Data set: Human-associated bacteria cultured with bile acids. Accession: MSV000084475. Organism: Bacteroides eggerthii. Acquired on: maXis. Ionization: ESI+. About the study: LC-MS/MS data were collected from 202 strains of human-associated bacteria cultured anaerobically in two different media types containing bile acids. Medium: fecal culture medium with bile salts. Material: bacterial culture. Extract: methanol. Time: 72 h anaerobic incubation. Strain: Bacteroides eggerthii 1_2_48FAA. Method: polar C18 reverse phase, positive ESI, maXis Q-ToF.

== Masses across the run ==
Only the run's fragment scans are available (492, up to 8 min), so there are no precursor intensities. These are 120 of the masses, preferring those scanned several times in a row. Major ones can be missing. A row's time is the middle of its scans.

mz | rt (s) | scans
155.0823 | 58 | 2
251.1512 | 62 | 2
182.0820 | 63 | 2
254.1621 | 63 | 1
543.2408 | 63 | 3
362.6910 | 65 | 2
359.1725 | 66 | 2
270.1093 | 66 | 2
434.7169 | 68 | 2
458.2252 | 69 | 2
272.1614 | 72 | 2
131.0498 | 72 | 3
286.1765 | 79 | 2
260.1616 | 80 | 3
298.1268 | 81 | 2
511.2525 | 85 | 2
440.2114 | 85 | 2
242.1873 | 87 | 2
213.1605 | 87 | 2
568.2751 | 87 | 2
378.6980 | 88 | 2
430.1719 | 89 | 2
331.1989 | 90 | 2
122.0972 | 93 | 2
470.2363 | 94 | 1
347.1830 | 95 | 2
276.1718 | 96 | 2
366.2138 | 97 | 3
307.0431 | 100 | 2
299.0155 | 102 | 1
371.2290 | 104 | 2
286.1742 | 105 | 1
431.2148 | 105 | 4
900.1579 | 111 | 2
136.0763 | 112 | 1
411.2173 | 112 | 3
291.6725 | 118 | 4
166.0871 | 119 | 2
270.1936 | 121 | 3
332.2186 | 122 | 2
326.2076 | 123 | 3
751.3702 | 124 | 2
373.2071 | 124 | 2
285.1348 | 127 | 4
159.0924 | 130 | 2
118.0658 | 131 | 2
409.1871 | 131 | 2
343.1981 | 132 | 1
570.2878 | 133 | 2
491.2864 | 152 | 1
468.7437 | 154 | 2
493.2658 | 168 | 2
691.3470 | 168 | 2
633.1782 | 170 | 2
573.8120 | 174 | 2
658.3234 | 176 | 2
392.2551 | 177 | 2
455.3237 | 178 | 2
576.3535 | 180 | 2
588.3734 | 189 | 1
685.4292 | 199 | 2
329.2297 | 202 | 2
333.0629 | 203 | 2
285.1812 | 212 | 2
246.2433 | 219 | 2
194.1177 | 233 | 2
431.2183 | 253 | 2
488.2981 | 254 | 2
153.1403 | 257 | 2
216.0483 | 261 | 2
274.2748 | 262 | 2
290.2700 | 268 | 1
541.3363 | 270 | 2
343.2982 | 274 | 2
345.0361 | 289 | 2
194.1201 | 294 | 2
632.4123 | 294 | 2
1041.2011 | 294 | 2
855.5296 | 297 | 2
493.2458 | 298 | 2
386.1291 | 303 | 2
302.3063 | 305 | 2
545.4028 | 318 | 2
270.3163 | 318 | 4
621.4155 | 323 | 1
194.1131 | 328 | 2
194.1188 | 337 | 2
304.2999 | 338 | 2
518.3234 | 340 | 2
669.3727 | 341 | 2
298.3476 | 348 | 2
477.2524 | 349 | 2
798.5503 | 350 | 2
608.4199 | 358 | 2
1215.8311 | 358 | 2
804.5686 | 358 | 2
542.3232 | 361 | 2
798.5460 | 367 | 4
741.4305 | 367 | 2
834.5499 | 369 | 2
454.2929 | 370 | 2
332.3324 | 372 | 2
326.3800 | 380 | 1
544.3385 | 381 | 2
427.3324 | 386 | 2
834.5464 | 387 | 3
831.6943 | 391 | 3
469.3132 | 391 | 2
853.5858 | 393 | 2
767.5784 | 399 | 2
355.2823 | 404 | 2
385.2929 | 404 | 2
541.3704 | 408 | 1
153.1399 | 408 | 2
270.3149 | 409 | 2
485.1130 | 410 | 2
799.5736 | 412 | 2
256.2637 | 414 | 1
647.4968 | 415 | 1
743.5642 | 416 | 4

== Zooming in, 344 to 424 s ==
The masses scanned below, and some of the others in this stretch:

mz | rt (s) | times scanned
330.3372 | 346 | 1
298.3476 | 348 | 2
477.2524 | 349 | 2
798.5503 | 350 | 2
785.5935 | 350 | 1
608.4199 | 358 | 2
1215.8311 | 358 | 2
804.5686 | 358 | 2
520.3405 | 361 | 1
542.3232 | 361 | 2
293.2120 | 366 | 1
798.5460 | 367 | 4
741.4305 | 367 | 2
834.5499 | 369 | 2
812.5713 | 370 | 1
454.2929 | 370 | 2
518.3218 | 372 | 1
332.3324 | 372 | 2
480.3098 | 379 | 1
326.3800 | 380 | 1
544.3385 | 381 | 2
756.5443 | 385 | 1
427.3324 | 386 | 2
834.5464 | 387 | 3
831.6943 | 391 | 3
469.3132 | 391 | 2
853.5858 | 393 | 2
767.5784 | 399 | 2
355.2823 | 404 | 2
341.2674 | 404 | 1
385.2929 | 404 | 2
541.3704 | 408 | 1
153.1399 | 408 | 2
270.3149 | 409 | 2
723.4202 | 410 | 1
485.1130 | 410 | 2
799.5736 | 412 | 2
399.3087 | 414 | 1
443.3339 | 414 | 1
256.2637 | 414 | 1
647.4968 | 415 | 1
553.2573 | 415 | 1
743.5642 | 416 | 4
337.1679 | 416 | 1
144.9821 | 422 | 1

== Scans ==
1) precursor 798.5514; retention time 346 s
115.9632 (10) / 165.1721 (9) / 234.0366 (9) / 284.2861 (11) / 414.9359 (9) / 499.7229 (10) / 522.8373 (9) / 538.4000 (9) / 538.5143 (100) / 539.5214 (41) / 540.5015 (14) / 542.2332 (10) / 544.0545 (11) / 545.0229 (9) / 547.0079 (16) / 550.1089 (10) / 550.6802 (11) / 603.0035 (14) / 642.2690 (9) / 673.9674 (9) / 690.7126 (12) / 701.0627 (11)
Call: A weak lead: PI-Cer 34:0;O3, C40H80NO12P, [M+H]+.
Assigned peaks: 540.5015 = C33H66NO4+; 539.5214 = C38H67O+; 538.4000 = C27H56NO9+

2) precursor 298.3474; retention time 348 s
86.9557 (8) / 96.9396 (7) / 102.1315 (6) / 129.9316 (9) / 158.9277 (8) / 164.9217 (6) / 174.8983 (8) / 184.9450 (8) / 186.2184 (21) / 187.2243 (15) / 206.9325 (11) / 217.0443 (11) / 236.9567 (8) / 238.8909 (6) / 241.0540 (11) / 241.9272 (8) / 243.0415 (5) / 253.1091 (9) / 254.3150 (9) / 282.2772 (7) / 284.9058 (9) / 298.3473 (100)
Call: Tentative composition C20H44N+.

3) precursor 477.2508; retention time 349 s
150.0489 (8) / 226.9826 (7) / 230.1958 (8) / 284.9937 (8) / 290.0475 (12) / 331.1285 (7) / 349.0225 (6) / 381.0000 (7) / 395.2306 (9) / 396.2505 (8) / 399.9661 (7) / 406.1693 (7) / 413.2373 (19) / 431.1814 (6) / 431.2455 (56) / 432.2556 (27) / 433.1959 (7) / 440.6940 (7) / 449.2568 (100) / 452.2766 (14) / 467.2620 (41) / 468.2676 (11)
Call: Precursor loses CO to 449.2568, CH2O2 to 431.2455, CH2O2 + H2O to 413.2373.

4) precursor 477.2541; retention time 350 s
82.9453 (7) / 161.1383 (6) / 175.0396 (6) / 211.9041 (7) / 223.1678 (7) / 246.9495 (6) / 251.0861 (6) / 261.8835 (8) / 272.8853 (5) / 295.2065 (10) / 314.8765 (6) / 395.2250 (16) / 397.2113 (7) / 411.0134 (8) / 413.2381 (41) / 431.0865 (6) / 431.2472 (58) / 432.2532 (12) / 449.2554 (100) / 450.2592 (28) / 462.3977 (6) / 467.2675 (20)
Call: Precursor loses CH2O2 to 431.2472, CH2O2 + H2O to 413.2381. Tentative formulas, best first: C25H38N2O5P+ 0.12.

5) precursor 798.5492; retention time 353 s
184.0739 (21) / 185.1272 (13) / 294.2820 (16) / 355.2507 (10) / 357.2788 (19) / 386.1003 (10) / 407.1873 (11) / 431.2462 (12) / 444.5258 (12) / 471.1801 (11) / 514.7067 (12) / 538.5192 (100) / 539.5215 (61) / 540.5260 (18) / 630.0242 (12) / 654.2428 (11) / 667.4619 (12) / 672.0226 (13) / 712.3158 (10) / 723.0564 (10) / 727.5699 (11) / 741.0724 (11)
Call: A weak lead: PI-Cer 34:0;O3, C40H80NO12P, [M+H]+.
Assigned peaks: 539.5215 = C38H67O+; 538.5192 = C34H68NO3+; 431.2462 = C25H35O6+; 357.2788 = C24H37O2+; 355.2507 = C20H35O5+; 294.2820 = C19H36NO+; 184.0739 = C5H15NO4P+

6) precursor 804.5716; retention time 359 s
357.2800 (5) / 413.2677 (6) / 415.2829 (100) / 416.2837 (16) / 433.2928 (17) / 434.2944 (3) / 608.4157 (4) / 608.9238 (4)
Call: Tentative composition C39H82NO15+. The call may need more than this one scan.
Assigned peaks: 433.2928 = C33H37+; 415.2829 = C26H39O4+; 413.2677 = C26H37O4+; 357.2800 = C24H37O2+
Ranked candidates for C39H78O15 [M+NH4]+: CCCCCCCCCCCCCOCCOCCOCCOCCOCCOCCOCCOCCOCCOCCOCCOCCOCC(=O)O (0.20); none of these (0.80)

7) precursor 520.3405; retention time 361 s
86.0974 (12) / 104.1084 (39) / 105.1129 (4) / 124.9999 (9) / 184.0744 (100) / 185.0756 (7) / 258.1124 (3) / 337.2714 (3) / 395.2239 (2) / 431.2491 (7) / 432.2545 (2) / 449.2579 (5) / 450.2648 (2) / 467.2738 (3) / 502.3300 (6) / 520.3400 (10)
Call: Fragments are those of a lysophosphatidylcholine. Mass fits LPC 18:2, C26H50NO7P, as [M+H]+.
Assigned peaks: 520.3400 = C26H51NO7P+ precursor; 502.3300 = C26H49NO6P+ (loss of H2O); 184.0744 = C5H15NO4P+; 124.9999 = C2H6O4P+; 104.1084 = C5H14NO+; 86.0974 = C5H12N+

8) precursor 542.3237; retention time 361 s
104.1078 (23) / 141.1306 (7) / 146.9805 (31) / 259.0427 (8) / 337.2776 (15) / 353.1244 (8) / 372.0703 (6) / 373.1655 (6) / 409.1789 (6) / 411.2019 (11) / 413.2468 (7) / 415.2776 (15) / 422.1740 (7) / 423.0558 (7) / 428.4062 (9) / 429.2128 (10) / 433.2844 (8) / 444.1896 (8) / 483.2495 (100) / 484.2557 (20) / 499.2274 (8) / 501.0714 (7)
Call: Elutes with scan 7, and together they fit one molecule, C26H50NO7P, as [M+H]+ there and [M+Na]+ here. Probably LPC 18:2, C26H50NO7P, as [M+Na]+. This ion alone may not settle the call.
Assigned peaks: 483.2495 = C23H41NaO7P+ (loss of C3H9N); 433.2844 = C24H43NaO3P+ (loss of C2H7NO4); 104.1078 = C5H14NO+

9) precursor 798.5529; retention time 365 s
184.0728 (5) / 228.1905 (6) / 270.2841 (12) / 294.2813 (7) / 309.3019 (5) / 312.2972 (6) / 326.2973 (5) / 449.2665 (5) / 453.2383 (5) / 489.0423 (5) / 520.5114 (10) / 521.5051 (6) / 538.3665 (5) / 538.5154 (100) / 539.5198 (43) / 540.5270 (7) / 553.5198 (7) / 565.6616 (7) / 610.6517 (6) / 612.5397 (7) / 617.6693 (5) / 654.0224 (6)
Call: A weak lead: PI-Cer 34:0;O3, C40H80NO12P, [M+H]+.
Assigned peaks: 553.5198 = C35H69O4+; 520.5114 = C34H66NO2+; 449.2665 = C22H42O7P+; 294.2813 = C19H36NO+; 184.0728 = C5H15NO4P+

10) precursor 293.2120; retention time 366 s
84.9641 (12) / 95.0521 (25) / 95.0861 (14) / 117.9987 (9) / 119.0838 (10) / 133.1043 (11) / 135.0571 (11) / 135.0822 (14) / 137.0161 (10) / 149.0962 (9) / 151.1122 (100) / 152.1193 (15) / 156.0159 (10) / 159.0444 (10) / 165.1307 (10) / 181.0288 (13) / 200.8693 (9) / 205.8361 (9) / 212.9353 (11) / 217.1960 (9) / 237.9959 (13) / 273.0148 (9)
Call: C18H29O3+; most likely C18H28O3 as [M+H]+. No structure assigned.
Assigned peaks: 217.1960 = C16H25+ (loss of C2H4O3); 151.1122 = C10H15O+ (loss of C8H14O2); 149.0962 = C10H13O+ (loss of C8H16O2); 135.0822 = C9H11O+ (loss of C9H18O2); 95.0861 = C7H11+ (loss of C11H18O3)
Ranked candidates for C18H28O3 [M+H]+: Mueggelone, CCC=CCC1OC1C=CC1CCCCCCCC(=O)O1 (0.17); 12,13(S)-EOTrE, CCC=CCC1OC1=CC=CCCCCCCCC(=O)O (0.05); C=C(C)C(=O)OC(C)(C)CC12CC3CC(CC(O)(C3)C1)C2 (0.03); none of these (0.75)

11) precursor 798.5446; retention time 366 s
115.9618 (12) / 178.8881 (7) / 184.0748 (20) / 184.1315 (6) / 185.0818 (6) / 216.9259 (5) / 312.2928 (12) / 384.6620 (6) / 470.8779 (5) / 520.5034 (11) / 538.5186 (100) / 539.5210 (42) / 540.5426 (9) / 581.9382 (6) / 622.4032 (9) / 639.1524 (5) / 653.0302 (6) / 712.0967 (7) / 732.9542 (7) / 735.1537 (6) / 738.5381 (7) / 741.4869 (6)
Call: A weak lead: SHexCer 34:0;O3, C40H79NO12S, [M+H]+.
Assigned peaks: 741.4869 = C37H73O12S+ (loss of C3H7N); 738.5381 = C38H76NO12+ (loss of C2H4S); 622.4032 = C31H60NO9S+ (loss of C9H20O3); 538.5186 = C34H68NO3+; 312.2928 = C19H38NO2+; 185.0818 = C9H13O4+

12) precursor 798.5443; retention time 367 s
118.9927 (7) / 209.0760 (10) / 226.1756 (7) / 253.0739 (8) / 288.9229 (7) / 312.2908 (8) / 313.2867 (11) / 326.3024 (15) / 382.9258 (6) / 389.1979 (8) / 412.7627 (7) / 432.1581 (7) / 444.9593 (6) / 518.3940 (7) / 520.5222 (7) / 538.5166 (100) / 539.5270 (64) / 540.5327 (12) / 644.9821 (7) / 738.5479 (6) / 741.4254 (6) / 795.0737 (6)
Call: Tentative composition C40H80NO12S+. Likely class: Sphingolipids.
Assigned peaks: 539.5270 = C35H71OS+; 312.2908 = C19H38NO2+; 253.0739 = C9H17O6S+

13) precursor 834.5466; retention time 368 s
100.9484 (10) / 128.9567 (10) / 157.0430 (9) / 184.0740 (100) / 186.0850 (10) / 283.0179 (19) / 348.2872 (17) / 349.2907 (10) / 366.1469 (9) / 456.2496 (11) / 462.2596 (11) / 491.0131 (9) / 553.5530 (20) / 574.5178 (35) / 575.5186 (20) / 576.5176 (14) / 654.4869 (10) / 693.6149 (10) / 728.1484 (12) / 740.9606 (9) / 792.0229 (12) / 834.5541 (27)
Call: Tentative composition C41H82NNaO12P+. This ion alone may not settle the call.
Assigned peaks: 834.5541 = C41H82NNaO12P+ precursor; 654.4869 = C35H70NNaO6P+ (loss of C6H12O6); 348.2872 = C20H39NNaO2+

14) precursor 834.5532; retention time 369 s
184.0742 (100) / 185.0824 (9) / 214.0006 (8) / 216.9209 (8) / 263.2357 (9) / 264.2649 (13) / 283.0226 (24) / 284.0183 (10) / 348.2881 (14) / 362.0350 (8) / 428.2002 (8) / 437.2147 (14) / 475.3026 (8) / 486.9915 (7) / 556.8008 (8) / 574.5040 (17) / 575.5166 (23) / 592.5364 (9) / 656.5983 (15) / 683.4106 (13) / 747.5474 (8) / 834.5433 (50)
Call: Tentative composition C41H82NNaO12P+. This ion alone may not settle the call.
Assigned peaks: 834.5433 = C41H82NNaO12P+ precursor; 574.5040 = C33H68NO6+; 475.3026 = C21H48O9P+; 348.2881 = C20H39NNaO2+; 263.2357 = C16H32NaO+; 185.0824 = C9H13O4+

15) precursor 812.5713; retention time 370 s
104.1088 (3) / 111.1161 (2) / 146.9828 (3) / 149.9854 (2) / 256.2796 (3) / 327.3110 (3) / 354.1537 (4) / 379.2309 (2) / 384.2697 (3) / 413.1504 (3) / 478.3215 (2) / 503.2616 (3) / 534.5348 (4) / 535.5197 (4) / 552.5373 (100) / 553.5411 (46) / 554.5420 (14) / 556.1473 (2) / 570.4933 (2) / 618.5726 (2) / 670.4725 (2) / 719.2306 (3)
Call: C41H83NO12P+; most likely C41H82NO12P as [M+H]+. No structure assigned.
Assigned peaks: 552.5373 = C35H70NO3+

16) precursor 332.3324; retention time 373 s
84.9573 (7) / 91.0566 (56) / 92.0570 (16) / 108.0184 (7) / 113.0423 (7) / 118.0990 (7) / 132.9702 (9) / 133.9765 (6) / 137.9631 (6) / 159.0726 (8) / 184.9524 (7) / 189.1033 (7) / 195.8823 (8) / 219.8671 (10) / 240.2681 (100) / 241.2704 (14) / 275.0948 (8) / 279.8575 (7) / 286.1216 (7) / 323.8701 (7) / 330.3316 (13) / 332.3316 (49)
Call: Tentatively Benzyl-dimethyl-tetradecylammonium, CCCCCCCCCCCCCC[N+](C)(C)Cc1ccccc1 or a related isomer (C23H42N, [M]+). Likely class: Benzene and substituted derivatives.
Assigned peaks: 332.3316 = C23H42N+ precursor; 240.2681 = C16H34N+ (loss of C7H8)

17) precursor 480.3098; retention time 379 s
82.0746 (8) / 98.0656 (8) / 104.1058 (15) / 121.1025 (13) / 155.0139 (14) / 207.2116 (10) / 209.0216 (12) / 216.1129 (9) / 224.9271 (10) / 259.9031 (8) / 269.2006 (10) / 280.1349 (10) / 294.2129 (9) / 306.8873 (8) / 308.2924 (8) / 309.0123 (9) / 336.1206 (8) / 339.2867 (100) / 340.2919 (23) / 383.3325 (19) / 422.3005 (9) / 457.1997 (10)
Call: Composition C23H47NO7P+; not identified further.

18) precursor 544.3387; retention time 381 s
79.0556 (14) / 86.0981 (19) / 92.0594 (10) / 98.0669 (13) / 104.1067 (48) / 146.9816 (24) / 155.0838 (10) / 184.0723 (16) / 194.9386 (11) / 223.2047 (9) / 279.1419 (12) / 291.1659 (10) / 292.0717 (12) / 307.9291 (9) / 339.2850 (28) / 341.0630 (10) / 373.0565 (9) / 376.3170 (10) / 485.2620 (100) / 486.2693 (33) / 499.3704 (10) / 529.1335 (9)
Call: Tentative composition C26H52NNaO7P+. A better scan would help confirm this.

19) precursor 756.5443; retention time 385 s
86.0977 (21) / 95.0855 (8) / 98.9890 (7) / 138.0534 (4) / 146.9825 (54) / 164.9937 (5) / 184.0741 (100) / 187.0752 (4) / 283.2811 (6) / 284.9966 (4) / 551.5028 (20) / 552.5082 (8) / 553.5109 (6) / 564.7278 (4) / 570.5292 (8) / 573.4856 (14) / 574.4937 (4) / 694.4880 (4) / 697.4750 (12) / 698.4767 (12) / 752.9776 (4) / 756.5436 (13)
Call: Precursor loses C3H9N to 697.4750. Low-mass fragments fit 95.0855 C7H11+, 86.0977 C5H12N+.

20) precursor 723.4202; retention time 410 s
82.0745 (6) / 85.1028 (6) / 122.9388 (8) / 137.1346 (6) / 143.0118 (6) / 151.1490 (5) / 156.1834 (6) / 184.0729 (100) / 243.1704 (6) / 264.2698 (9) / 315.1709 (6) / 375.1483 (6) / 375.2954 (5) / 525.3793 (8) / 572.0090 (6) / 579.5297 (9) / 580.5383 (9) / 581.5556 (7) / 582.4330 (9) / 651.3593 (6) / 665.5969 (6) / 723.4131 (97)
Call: Low-mass fragments fit 151.1490 C11H19+, 85.1028 C6H13+.

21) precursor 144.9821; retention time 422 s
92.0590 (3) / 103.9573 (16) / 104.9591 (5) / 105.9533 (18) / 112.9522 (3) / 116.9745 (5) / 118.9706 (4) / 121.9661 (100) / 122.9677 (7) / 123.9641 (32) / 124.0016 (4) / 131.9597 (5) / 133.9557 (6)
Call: Reads as inorganic or metal-containing ion.

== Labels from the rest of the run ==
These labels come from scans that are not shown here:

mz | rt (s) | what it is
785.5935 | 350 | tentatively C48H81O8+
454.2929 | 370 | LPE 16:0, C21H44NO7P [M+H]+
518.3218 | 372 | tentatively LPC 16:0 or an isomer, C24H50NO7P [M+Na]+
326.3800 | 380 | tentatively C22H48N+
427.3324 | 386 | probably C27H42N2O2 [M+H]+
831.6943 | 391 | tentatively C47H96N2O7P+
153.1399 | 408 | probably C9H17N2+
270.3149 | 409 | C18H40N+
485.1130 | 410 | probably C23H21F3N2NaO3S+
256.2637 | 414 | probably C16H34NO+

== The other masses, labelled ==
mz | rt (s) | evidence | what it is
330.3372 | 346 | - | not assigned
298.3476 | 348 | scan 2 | tentatively C20H44N+
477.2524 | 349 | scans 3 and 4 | not assigned
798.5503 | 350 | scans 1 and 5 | tentatively PI-Cer 34:0;O3, C40H80NO12P [M+H]+
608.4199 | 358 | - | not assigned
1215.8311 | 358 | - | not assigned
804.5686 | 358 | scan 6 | tentatively C39H82NO15+
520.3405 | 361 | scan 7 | LPC 18:2, C26H50NO7P [M+H]+
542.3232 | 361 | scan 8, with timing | probably [M+Na]+ of the molecule that gives 520.3405 (LPC 18:2)
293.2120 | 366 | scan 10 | probably C18H28O3 [M+H]+
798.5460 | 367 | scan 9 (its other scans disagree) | tentatively PI-Cer 34:0;O3, C40H80NO12P [M+H]+
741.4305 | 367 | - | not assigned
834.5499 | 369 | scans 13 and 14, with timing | probably [M+Na]+ of the molecule that gives 812.5713 (C41H82NO12P)
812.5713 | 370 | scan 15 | probably C41H82NO12P [M+H]+
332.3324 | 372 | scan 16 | tentatively Benzyl-dimethyl-tetradecylammonium or an isomer, C23H42N [M]+, usually a lab contaminant
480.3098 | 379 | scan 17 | probably C23H47NO7P+
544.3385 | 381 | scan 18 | tentatively C26H52NNaO7P+
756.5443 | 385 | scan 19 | not assigned
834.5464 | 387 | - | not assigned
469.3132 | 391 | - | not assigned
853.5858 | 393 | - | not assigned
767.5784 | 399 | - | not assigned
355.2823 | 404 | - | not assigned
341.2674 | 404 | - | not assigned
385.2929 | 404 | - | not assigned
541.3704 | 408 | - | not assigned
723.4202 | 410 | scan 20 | not assigned
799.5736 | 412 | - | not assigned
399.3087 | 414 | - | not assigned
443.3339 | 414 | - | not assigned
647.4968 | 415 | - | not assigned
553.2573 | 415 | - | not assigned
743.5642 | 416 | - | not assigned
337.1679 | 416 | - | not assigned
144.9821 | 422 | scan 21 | probably an inorganic or metal-containing ion

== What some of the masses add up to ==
- At 361 s, 2 masses probably come from one molecule, LPC 18:2 (C26H50NO7P): 520.3405 [M+H]+ and 542.3232 [M+Na]+.
- At 370 s, 2 masses probably come from one molecule, C41H82NO12P: 812.5713 [M+H]+ and 834.5499 [M+Na]+.